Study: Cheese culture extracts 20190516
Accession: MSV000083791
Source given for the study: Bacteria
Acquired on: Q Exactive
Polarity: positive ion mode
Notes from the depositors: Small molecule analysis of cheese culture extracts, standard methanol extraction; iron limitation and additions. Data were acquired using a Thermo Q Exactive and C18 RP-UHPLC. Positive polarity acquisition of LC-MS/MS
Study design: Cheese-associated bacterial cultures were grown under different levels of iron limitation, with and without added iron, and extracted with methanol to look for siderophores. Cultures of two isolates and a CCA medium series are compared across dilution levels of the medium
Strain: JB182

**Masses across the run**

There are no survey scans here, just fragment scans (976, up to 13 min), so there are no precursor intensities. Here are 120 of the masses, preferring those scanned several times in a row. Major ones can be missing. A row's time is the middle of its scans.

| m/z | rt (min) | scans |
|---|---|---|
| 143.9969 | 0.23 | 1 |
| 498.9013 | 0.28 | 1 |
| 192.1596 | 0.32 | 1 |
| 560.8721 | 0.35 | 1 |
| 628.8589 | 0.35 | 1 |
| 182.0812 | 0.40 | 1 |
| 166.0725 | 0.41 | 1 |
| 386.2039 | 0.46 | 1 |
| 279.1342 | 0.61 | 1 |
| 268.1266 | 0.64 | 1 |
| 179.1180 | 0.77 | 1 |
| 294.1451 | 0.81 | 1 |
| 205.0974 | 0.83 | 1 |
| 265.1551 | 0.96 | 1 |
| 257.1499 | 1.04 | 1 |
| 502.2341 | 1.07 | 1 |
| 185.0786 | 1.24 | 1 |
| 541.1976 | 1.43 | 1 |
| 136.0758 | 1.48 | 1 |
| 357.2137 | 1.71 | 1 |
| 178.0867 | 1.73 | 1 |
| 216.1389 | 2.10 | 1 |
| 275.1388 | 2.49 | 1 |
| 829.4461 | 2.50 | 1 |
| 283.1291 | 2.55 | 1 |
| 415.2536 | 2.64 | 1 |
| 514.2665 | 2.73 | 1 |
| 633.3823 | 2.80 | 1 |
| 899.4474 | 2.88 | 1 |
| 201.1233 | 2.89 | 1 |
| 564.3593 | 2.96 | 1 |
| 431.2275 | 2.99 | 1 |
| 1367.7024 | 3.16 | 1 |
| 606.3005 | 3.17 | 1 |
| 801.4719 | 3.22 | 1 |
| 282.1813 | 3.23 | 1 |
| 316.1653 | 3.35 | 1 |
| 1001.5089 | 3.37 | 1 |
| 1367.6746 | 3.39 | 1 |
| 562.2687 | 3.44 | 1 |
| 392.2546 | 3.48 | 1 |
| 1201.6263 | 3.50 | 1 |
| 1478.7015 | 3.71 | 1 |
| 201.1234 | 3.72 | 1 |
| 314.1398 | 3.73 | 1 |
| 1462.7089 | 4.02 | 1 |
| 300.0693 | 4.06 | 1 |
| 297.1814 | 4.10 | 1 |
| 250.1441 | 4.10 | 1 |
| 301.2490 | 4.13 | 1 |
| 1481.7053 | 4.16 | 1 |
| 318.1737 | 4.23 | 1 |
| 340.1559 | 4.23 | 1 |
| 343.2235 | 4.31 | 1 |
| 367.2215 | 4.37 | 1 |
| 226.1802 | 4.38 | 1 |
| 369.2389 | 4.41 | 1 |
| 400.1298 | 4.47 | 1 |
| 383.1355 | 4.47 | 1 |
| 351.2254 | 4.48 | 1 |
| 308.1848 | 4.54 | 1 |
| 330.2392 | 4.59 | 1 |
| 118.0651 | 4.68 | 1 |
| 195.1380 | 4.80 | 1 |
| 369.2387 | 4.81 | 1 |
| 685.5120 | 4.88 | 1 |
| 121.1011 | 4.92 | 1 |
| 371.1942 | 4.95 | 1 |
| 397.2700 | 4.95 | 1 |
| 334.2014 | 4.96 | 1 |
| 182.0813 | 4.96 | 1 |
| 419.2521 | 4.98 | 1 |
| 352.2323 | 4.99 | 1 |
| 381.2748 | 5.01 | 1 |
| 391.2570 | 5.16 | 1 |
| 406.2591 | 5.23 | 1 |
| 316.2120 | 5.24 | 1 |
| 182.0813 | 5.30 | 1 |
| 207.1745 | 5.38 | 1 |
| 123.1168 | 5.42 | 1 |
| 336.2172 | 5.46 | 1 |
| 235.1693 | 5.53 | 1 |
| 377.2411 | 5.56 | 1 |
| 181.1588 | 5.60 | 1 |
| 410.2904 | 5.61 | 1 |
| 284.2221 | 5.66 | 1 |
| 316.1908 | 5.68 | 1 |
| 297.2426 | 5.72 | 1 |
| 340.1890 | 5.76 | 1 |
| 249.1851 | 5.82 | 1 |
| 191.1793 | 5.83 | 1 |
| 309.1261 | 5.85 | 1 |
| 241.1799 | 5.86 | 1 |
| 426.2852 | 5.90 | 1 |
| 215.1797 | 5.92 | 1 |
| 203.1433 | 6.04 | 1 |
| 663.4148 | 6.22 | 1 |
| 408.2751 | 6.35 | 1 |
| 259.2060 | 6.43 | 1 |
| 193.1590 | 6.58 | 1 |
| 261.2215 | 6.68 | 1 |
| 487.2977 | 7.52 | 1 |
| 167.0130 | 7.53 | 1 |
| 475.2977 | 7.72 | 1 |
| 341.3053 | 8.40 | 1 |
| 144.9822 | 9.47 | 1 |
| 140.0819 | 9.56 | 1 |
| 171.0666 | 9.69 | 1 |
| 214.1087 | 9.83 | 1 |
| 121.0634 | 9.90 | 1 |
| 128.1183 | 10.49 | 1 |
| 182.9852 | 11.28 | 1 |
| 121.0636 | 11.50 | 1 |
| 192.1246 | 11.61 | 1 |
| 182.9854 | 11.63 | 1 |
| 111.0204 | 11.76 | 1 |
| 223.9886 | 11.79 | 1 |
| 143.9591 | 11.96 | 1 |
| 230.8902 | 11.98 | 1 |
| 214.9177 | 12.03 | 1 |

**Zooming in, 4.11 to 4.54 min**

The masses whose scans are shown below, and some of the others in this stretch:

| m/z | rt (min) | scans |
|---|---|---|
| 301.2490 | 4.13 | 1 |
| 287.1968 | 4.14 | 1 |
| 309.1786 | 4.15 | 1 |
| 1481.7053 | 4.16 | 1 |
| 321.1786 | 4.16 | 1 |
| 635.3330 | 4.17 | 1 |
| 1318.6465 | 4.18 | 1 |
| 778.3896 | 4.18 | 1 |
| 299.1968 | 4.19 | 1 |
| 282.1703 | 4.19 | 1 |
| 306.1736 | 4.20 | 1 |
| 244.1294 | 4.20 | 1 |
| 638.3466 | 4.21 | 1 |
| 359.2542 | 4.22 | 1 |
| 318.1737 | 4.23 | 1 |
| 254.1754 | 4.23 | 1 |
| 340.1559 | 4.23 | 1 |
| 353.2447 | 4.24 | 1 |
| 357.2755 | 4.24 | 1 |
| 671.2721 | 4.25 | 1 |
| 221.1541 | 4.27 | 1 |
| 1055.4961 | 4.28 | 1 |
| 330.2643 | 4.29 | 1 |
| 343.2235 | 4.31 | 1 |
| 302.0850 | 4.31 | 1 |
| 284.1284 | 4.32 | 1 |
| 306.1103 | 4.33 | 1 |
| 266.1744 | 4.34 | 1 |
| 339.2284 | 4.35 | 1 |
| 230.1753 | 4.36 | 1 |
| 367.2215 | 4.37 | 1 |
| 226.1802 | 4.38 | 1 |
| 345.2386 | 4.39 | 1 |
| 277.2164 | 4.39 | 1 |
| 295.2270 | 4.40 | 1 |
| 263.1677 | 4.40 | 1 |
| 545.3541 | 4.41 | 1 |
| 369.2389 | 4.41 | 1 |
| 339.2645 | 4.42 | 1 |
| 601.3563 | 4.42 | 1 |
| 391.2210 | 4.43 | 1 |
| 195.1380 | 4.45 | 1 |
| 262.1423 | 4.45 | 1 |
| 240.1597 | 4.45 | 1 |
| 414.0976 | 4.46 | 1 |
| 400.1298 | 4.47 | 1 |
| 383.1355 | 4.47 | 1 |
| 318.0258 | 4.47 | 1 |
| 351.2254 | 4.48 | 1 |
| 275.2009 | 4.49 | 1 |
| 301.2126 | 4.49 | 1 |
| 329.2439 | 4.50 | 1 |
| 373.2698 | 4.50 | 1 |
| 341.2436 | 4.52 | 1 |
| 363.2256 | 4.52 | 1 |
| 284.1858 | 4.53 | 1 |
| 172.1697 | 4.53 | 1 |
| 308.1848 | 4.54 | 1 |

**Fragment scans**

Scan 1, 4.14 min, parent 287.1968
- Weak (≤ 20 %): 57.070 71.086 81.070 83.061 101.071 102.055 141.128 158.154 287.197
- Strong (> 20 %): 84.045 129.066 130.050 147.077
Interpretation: Ion C14H27N2O4+, likely [M+H]+ of C14H26N2O4; structure open. Likely class: Carboxylic acids and derivatives.
Peaks:
57.070 C4H9+
71.086 C5H11+
83.061 C4H7N2+
84.045 C4H6NO+
101.071 C4H9N2O+
129.066 C5H9N2O2+
130.050 C5H8NO3+
141.128 C9H17O+
147.077 C5H11N2O3+
158.154 C9H20NO+
287.197 C14H27N2O4+ (precursor)

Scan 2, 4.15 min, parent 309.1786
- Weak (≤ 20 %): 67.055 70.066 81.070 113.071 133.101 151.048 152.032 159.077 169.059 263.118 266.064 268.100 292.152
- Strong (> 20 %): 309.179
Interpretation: Comes out with scan 1, and together they fit one molecule, C14H26N2O4, as [M+H]+ there and [M+Na]+ here. So this ion is probably C14H26N2NaO4+.
Peaks:
67.055 C5H7+
70.066 C4H8N+
81.070 C6H9+
113.071 C5H9N2O+
133.101 C10H13+
151.048 C5H8N2NaO2+
152.032 C5H7NNaO3+
159.077 C6H11N2O3+
169.059 C5H10N2NaO3+
292.152 C14H23NNaO4+
309.179 C14H26N2NaO4+ (precursor)
Ranked candidates for C14H26N2O4 [M+Na]+:
5-amino-2-(nonanoylamino)-5-oxopentanoic acid, CCCCCCCCC(=O)NC(CCC(N)=O)C(=O)O (in silico): 11%
CC(C)CCCCCC(=O)NC(CCC(N)=O)C(=O)O (in silico): 4%
other: 85%

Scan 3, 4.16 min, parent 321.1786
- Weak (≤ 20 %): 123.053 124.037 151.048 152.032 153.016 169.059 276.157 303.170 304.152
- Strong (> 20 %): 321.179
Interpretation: Ion C15H26N2NaO4+, likely [M+Na]+ of C15H26N2O4; structure open.
Peaks:
123.053 C4H8N2NaO+
124.037 C4H7NNaO2+
151.048 C5H8N2NaO2+
152.032 C5H7NNaO3+
169.059 C5H10N2NaO3+
276.157 C14H23NNaO3+
304.152 C15H23NNaO4+
321.179 C15H26N2NaO4+ (precursor)

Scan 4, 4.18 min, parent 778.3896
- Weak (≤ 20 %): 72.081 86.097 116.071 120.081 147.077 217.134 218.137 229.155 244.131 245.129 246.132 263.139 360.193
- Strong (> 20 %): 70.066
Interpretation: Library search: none. No formula scored well. Fragments with one fitting formula: 147.077 C5H11N2O3+, 120.081 C8H10N+, 116.071 C5H10NO2+, 86.097 C5H12N+, 72.081 C4H10N+, 70.066 C4H8N+. Often a marker: 70.066 (proline immonium); isomers are possible.

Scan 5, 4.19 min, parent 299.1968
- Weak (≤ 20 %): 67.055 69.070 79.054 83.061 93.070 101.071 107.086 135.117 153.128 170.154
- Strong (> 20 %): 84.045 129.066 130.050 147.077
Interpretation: Elutes with scan 3, and together they fit one molecule, C15H26N2O4, as [M+Na]+ there and [M+H]+ here. So this ion is probably C15H27N2O4+.
Peaks:
67.055 C5H7+
83.061 C4H7N2+
84.045 C4H6NO+
93.070 C7H9+
101.071 C4H9N2O+
107.086 C8H11+
129.066 C5H9N2O2+
130.050 C5H8NO3+
135.117 C10H15+
147.077 C5H11N2O3+
170.154 C10H20NO+

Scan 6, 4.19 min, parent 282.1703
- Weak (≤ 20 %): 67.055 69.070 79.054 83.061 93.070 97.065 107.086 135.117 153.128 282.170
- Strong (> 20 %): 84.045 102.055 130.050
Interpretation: Composition C15H24NO4+; not identified further.
Peaks:
69.070 C5H9+
84.045 C4H6NO+
93.070 C7H9+
102.055 C4H8NO2+
107.086 C8H11+
130.050 C5H8NO3+
135.117 C10H15+
153.128 C10H17O+
282.170 C15H24NO4+ (precursor)

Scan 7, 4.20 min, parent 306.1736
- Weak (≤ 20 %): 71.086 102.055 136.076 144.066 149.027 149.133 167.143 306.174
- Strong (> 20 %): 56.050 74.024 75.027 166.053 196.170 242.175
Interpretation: Ion C14H28NO4S+, likely [M+H]+ of C14H27NO4S; structure open. Likely class: Carboxylic acids and derivatives.
Peaks:
56.050 C3H6N+
74.024 C2H4NO2+
75.027 C3H7S+
102.055 C4H8NO2+
144.066 C6H10NO3+
149.027 C5H9O3S+
149.133 C11H17+
166.053 C5H12NO3S+
167.143 C11H19O+
196.170 C12H22NO+
242.175 C13H24NO3+
306.174 C14H28NO4S+ (precursor)
Ranked candidates for C14H27NO4S [M+H]+:
CCCCCCCCC(=O)NC(CCS(C)=O)C(=O)O (in silico): 17%
other: 83%

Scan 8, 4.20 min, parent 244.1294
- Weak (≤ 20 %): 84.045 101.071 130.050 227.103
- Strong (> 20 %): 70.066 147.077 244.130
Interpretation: Composition C10H18N3O4+; not identified further. Likely class: Carboxylic acids and derivatives.
Peaks:
70.066 C4H8N+
130.050 C5H8NO3+
147.077 C5H11N2O3+
227.103 C10H15N2O4+
244.130 C10H18N3O4+ (precursor)

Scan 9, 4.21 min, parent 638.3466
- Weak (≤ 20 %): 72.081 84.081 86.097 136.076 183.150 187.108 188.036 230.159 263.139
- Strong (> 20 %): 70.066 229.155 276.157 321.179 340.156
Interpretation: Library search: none. No formula scored well. Fragments with one fitting formula: 86.097 C5H12N+, 84.081 C5H10N+, 72.081 C4H10N+, 70.066 C4H8N+. Often a marker: 70.066 (proline immonium); isomers are possible.

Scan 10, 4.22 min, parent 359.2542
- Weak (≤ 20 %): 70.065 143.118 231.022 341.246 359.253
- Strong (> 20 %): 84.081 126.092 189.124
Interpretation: Tentative composition C18H35N2O5+.
Peaks:
70.065 C4H8N+
84.081 C5H10N+
126.092 C7H12NO+
143.118 C7H15N2O+
189.124 C8H17N2O3+
359.253 C18H35N2O5+ (precursor)

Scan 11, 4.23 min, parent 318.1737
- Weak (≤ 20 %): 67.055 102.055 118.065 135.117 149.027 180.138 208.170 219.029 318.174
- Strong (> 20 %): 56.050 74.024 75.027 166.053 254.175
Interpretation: Ion C15H28NO4S+, likely [M+H]+ of C15H27NO4S; structure open. Likely class: Carboxylic acids and derivatives.
Peaks:
56.050 C3H6N+
74.024 C2H4NO2+
75.027 C3H7S+
102.055 C4H8NO2+
118.065 C8H8N+
135.117 C10H15+
149.027 C5H9O3S+
166.053 C5H12NO3S+
180.138 C11H18NO+
208.170 C13H22NO+
254.175 C14H24NO3+
318.174 C15H28NO4S+ (precursor)

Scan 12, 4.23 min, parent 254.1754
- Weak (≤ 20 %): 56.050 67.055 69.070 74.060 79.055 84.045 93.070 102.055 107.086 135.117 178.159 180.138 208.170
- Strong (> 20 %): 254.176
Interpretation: Composition C14H24NO3+; not identified further.
Peaks:
56.050 C3H6N+
67.055 C5H7+
69.070 C5H9+
74.060 C3H8NO+
79.055 C6H7+
84.045 C4H6NO+
93.070 C7H9+
102.055 C4H8NO2+
107.086 C8H11+
135.117 C10H15+
178.159 C12H20N+
180.138 C11H18NO+
208.170 C13H22NO+
254.176 C14H24NO3+ (precursor)

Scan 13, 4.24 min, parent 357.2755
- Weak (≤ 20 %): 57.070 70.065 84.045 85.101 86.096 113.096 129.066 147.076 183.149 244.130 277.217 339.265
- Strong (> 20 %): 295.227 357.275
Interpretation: Tentative composition C19H37N2O4+.
Peaks:
57.070 C4H9+
70.065 C4H8N+
84.045 C4H6NO+
85.101 C6H13+
86.096 C5H12N+
113.096 C7H13O+
129.066 C5H9N2O2+
147.076 C5H11N2O3+
183.149 C10H19N2O+
277.217 C18H29O2+
295.227 C18H31O3+
339.265 C19H35N2O3+
357.275 C19H37N2O4+ (precursor)

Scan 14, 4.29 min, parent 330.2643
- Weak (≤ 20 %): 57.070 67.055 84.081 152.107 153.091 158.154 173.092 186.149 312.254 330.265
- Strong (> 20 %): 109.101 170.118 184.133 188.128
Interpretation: Ion C18H36NO4+, likely [M+H]+ of C18H35NO4; structure open.
Peaks:
57.070 C4H9+
67.055 C5H7+
84.081 C5H10N+
109.101 C8H13+
152.107 C9H14NO+
153.091 C9H13O2+
158.154 C9H20NO+
170.118 C9H16NO2+
184.133 C10H18NO2+
186.149 C10H20NO2+
188.128 C9H18NO3+
312.254 C18H34NO3+
330.265 C18H36NO4+ (precursor)

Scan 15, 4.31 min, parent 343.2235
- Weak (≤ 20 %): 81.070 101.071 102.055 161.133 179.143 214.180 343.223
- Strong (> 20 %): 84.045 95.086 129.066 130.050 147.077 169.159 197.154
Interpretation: Ion C17H31N2O5+, likely [M+H]+ of C17H30N2O5; structure open. Likely class: Carboxylic acids and derivatives.
Peaks:
81.070 C6H9+
84.045 C4H6NO+
95.086 C7H11+
101.071 C4H9N2O+
102.055 C4H8NO2+
129.066 C5H9N2O2+
130.050 C5H8NO3+
147.077 C5H11N2O3+
161.133 C12H17+
169.159 C11H21O+
179.143 C12H19O+
197.154 C12H21O2+
214.180 C12H24NO2+
343.223 C17H31N2O5+ (precursor)

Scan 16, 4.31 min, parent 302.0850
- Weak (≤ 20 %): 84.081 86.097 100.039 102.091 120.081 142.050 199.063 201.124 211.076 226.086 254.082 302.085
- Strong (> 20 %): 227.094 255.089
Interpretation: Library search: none. Tentative formulas, best first: C16H16NO3S+ 0.87. Top candidate: [M+H]+ of C16H15NO3S. Under C16H16NO3S+: fragment formulas: 254.082 C15H12NO3+, 226.086 C14H12NO2+, 211.076 C14H11O2+, 120.081 C8H10N+, 100.039 C4H6NO2+, 84.081 C5H10N+. Neutral losses: CH4S to 254.082.

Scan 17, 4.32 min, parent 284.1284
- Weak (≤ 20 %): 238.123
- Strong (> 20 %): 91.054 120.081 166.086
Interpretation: C17H17NO3, [M+H]+, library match (level 2). SMILES O=C(Cc1ccccc1)NC(Cc1ccccc1)C(=O)O. (Organic acids and derivatives / Carboxylic acids and derivatives).
Peaks:
91.054 C7H7+ benzyl/tropylium
120.081 C8H10N+ phenylalanine immonium
166.086 C9H12NO2+
238.123 C16H16NO+

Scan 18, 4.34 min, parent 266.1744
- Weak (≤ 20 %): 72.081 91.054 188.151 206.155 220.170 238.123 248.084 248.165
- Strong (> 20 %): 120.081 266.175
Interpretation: Composition C15H24NO3+; not identified further.
Peaks:
91.054 C7H7+
120.081 C8H10N+
220.170 C14H22NO+
248.165 C15H22NO2+
266.175 C15H24NO3+ (precursor)

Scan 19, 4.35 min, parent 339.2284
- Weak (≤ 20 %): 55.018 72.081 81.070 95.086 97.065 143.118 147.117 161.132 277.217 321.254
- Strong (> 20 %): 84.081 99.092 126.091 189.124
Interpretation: Ion C18H31N2O4+, likely [M+H]+ of C18H30N2O4; structure open. Likely class: Carboxylic acids and derivatives.
Peaks:
72.081 C4H10N+
81.070 C6H9+
84.081 C5H10N+
95.086 C7H11+
97.065 C6H9O+
99.092 C5H11N2+
126.091 C7H12NO+
143.118 C7H15N2O+
147.117 C11H15+
189.124 C8H17N2O3+

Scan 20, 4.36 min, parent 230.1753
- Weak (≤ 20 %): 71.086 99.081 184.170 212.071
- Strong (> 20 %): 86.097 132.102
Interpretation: Ion C12H24NO3+, likely [M+H]+ of C12H23NO3; structure open. Likely class: Carboxylic acids and derivatives.
Peaks:
71.086 C5H11+
86.097 C5H12N+
99.081 C6H11O+
132.102 C6H14NO2+
184.170 C11H22NO+

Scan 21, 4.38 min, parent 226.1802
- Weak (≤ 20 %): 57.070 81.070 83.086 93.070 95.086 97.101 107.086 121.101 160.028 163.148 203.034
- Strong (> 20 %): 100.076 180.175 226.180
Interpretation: Composition C13H24NO2+; not identified further.
Peaks:
57.070 C4H9+
81.070 C6H9+
83.086 C6H11+
93.070 C7H9+
95.086 C7H11+
97.101 C7H13+
100.076 C5H10NO+
107.086 C8H11+
121.101 C9H13+
163.148 C12H19+
180.175 C12H22N+
226.180 C13H24NO2+ (precursor)

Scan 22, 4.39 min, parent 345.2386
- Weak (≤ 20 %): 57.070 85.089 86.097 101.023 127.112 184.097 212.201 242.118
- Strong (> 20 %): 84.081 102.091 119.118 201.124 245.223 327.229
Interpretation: Ion C17H33N2O5+, likely [M+H]+ of C17H32N2O5; structure open.
Peaks:
57.070 C4H9+
84.081 C5H10N+
86.097 C5H12N+
101.023 C4H5O3+
102.091 C5H12NO+
119.118 C5H15N2O+
127.112 C8H15O+
184.097 C9H14NO3+
201.124 C9H17N2O3+
212.201 C13H26NO+
245.223 C13H29N2O2+
327.229 C17H31N2O4+

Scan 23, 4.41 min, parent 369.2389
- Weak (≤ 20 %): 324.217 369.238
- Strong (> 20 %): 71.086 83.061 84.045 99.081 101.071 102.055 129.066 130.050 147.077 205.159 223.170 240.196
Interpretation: Composition C19H33N2O5+; not identified further. Likely class: Carboxylic acids and derivatives.
Peaks:
71.086 C5H11+
83.061 C4H7N2+
84.045 C4H6NO+
99.081 C6H11O+
101.071 C4H9N2O+
102.055 C4H8NO2+
129.066 C5H9N2O2+
130.050 C5H8NO3+
147.077 C5H11N2O3+
205.159 C14H21O+
223.170 C14H23O2+
240.196 C14H26NO2+
324.217 C18H30NO4+
369.238 C19H33N2O5+ (precursor)

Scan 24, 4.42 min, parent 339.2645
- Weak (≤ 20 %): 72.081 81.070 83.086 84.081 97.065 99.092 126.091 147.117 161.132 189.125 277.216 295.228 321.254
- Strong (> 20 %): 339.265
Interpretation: Tentative composition C19H35N2O3+.
Peaks:
72.081 C4H10N+
81.070 C6H9+
83.086 C6H11+
84.081 C5H10N+
97.065 C6H9O+
99.092 C5H11N2+
126.091 C7H12NO+
147.117 C11H15+
161.132 C12H17+
277.216 C18H29O2+
295.228 C18H31O3+
321.254 C19H33N2O2+
339.265 C19H35N2O3+ (precursor)

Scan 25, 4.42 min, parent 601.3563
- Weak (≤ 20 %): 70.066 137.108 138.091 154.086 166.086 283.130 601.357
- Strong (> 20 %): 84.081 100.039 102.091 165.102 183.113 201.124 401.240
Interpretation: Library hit: deferrioxamine E; C27H48N6O9; [M+H]+; O=C1CCC(=O)N(O)CCCCCNC(=O)CCC(=O)N(O)CCCCCNC(=O)CCC(=O)N(O)CCCCCN1.
Peaks:
70.066 C4H8N+
84.081 C5H10N+
100.039 C4H6NO2+
102.091 C5H12NO+
137.108 C8H13N2+
138.091 C8H12NO+
154.086 C8H12NO2+
165.102 C9H13N2O+
166.086 C9H12NO2+
183.113 C9H15N2O2+
201.124 C9H17N2O3+
401.240 C18H33N4O6+
601.357 C27H49N6O9+ (precursor)

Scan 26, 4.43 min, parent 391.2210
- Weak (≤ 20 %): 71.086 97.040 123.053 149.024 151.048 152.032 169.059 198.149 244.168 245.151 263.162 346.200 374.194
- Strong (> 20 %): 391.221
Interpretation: Ion C19H32N2NaO5+, likely [M+Na]+ of C19H32N2O5; structure open.
Peaks:
71.086 C5H11+
97.040 C4H5N2O+
123.053 C4H8N2NaO+
149.024 C8H5O3+
151.048 C5H8N2NaO2+
152.032 C5H7NNaO3+
169.059 C5H10N2NaO3+
198.149 C11H20NO2+
244.168 C14H23NNaO+
245.151 C14H22NaO2+
263.162 C14H24NaO3+
346.200 C18H29NNaO4+
374.194 C19H29NNaO5+
391.221 C19H32N2NaO5+ (precursor)

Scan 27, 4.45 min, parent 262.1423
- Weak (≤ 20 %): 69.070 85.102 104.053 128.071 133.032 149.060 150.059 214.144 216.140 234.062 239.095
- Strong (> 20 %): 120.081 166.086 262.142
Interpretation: Tentative composition C13H21NNaO3+. This ion alone may not settle the call.
Peaks:
69.070 C5H9+
120.081 C8H10N+
128.071 C6H10NO2+
166.086 C9H12NO2+
214.144 C11H20NO3+
262.142 C13H21NNaO3+ (precursor)

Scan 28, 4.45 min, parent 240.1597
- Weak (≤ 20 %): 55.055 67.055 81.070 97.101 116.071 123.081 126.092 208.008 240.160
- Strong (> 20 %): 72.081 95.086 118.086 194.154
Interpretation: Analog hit: FA 8:2 amide of leucine | [M+H]+ | delta -14.0157 | -CH2. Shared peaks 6, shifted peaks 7. So [M+H]+ of C13H21NO3. Suggests one CH2 fewer (demethylated form or lower homolog).
Peaks:
55.055 C4H7+
67.055 C5H7+
72.081 C4H10N+
81.070 C6H9+
95.086 C7H11+
97.101 C7H13+
116.071 C5H10NO2+
118.086 C5H12NO2+
123.081 C8H11O+
126.092 C7H12NO+
194.154 C12H20NO+
240.160 C13H22NO3+ (precursor)

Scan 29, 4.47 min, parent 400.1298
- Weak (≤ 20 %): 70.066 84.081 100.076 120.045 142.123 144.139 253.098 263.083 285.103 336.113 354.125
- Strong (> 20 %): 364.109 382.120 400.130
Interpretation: Ion C23H18N3O4+, likely [M+H]+ of C23H17N3O4; structure open.
Peaks:
70.066 C4H8N+
120.045 C7H6NO+
253.098 C15H13N2O2+
285.103 C19H13N2O+
336.113 C22H14N3O+
354.125 C22H16N3O2+
364.109 C23H14N3O2+
382.120 C23H16N3O3+
400.130 C23H18N3O4+ (precursor)

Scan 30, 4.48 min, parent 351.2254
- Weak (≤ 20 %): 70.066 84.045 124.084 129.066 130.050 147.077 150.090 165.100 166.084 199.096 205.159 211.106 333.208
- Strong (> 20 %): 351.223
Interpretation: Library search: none. No formula scored well. Fragments with one fitting formula: 130.050 C5H8NO3+, 70.066 C4H8N+.

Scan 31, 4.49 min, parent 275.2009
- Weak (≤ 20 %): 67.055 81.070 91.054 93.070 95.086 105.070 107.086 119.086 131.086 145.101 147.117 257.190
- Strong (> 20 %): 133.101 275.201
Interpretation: Composition C18H27O2+; not identified further. Likely class: Fatty Acyls.
Peaks:
67.055 C5H7+
81.070 C6H9+
91.054 C7H7+
93.070 C7H9+
95.086 C7H11+
105.070 C8H9+
107.086 C8H11+
119.086 C9H11+
131.086 C10H11+
133.101 C10H13+
145.101 C11H13+
147.117 C11H15+
257.190 C18H25O+
275.201 C18H27O2+ (precursor)

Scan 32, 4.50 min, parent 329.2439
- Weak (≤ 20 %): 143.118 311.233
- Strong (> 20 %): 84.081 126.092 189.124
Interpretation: Ion C17H33N2O4+, likely [M+H]+ of C17H32N2O4; structure open. Likely class: Carboxylic acids and derivatives.
Peaks:
84.081 C5H10N+
126.092 C7H12NO+
143.118 C7H15N2O+
189.124 C8H17N2O3+

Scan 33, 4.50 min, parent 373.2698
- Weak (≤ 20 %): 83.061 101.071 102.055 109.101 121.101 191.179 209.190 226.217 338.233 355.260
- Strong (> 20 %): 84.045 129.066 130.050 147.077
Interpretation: Ion C19H37N2O5+, likely [M+H]+ of C19H36N2O5; structure open. Likely class: Carboxylic acids and derivatives.
Peaks:
83.061 C4H7N2+
84.045 C4H6NO+
101.071 C4H9N2O+
102.055 C4H8NO2+
129.066 C5H9N2O2+
130.050 C5H8NO3+
147.077 C5H11N2O3+
209.190 C14H25O+
226.217 C14H28NO+
355.260 C19H35N2O4+
Ranked candidates for C19H36N2O5 [M+H]+:
3-hydroxytetradecanoyl glutamine, CCCCCCCCCCCC(O)CC(=O)NC(CCC(N)=O)C(=O)O (in silico): 12%
other: 88%

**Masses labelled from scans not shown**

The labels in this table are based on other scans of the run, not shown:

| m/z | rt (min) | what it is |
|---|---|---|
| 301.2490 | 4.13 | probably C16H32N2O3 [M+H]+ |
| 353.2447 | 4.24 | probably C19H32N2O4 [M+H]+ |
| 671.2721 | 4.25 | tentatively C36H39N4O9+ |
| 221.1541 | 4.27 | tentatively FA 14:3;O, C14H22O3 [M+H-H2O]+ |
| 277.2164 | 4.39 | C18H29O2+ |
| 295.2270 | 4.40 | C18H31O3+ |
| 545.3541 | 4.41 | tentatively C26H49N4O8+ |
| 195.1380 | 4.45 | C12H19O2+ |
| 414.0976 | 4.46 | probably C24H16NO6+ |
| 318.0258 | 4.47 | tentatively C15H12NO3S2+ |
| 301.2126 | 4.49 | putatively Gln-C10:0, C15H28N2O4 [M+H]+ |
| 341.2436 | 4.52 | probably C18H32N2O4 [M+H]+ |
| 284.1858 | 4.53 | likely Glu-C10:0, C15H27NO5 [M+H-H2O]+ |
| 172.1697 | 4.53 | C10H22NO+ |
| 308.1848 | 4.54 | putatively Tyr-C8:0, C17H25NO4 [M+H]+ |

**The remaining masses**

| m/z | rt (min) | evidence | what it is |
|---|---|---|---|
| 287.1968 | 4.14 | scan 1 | probably C14H26N2O4 [M+H]+ |
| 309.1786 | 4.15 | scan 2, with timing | probably [M+Na]+ of the molecule that gives 287.1968 (C14H26N2O4) |
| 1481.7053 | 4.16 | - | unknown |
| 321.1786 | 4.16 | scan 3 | probably C15H26N2O4 [M+Na]+ |
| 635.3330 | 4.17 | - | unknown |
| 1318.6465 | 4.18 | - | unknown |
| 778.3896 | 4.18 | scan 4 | unknown |
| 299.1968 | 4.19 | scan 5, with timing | probably [M+H]+ of the molecule that gives 321.1786 (C15H26N2O4) |
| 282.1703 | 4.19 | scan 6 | C15H24NO4+ |
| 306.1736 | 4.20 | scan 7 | probably C14H27NO4S [M+H]+ |
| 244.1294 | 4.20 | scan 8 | C10H18N3O4+ |
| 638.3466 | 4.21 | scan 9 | unknown |
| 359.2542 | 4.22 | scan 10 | tentatively C18H35N2O5+ |
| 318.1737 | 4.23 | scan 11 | probably C15H27NO4S [M+H]+ |
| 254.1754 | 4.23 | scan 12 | C14H24NO3+ |
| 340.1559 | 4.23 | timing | probably [M+Na]+ of the molecule that gives 318.1737 (C15H27NO4S) |
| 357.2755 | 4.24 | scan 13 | tentatively C19H37N2O4+ |
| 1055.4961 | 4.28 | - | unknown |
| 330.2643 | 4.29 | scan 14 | probably C18H35NO4 [M+H]+ |
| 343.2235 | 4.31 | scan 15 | probably C17H30N2O5 [M+H]+ |
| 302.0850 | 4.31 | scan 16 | unknown |
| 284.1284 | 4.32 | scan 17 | putatively O=C(Cc1ccccc1)NC(Cc1ccccc1)C(=O)O, C17H17NO3 [M+H]+ |
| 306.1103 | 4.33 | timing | probably [M+Na]+ of the molecule that gives 284.1284 (putatively O=C(Cc1ccccc1)NC(Cc1ccccc1)C(=O)O) |
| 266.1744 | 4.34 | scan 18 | C15H24NO3+ |
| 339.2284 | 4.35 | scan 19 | probably C18H30N2O4 [M+H]+ |
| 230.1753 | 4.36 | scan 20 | probably C12H23NO3 [M+H]+ |
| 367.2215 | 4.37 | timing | probably [M+Na]+ of the molecule that gives 345.2386 (C17H32N2O5) |
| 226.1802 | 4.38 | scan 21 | C13H24NO2+ |
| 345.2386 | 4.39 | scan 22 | probably C17H32N2O5 [M+H]+ |
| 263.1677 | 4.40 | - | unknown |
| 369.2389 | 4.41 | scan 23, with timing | probably [M+H]+ of the molecule that gives 391.2210 (C19H32N2O5) |
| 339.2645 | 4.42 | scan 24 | tentatively C19H35N2O3+ |
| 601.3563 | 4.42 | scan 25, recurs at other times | putatively deferrioxamine E, C27H48N6O9 [M+H]+ (perhaps background, or a peak's tail) |
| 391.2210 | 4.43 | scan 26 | probably C19H32N2O5 [M+Na]+ |
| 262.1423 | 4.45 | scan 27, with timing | probably [M+Na]+ of the molecule that gives 240.1597 (C13H21NO3) |
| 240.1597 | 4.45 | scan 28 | probably C13H21NO3 [M+H]+ |
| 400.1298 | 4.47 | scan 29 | probably C23H17N3O4 [M+H]+ |
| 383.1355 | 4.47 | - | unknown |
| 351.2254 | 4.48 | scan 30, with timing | probably [M+Na]+ of the molecule that gives 329.2439 (C17H32N2O4) |
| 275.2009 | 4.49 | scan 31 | C18H27O2+ |
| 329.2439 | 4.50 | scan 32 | probably C17H32N2O4 [M+H]+ |
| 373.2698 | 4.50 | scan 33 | probably C19H36N2O5 [M+H]+ |
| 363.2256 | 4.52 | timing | probably [M+Na]+ of the molecule that gives 341.2436 (C18H32N2O4) |

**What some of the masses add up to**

- At 4.14 min, 2 masses probably come from one molecule, C14H26N2O4: 287.1968 [M+H]+ and 309.1786 [M+Na]+.
- At 4.16 min, 2 masses probably come from one molecule, C15H26N2O4: 321.1786 [M+Na]+ and 299.1968 [M+H]+.
- At 4.23 min, 2 masses probably come from one molecule, C15H27NO4S: 318.1737 [M+H]+ and 340.1559 [M+Na]+.
- At 4.32 min, 2 masses probably come from one molecule, putatively O=C(Cc1ccccc1)NC(Cc1ccccc1)C(=O)O (C17H17NO3): 284.1284 [M+H]+ and 306.1103 [M+Na]+.
- At 4.39 min, 2 masses probably come from one molecule, C17H32N2O5: 345.2386 [M+H]+ and 367.2215 [M+Na]+.
- At 4.43 min, 2 masses probably come from one molecule, C19H32N2O5: 391.2210 [M+Na]+ and 369.2389 [M+H]+.
- At 4.45 min, 2 masses probably come from one molecule, C13H21NO3: 240.1597 [M+H]+ and 262.1423 [M+Na]+.
- At 4.50 min, 2 masses probably come from one molecule, C17H32N2O4: 329.2439 [M+H]+ and 351.2254 [M+Na]+.
- At 4.52 min, 2 masses probably come from one molecule, C18H32N2O4: 341.2436 [M+H]+ and 363.2256 [M+Na]+.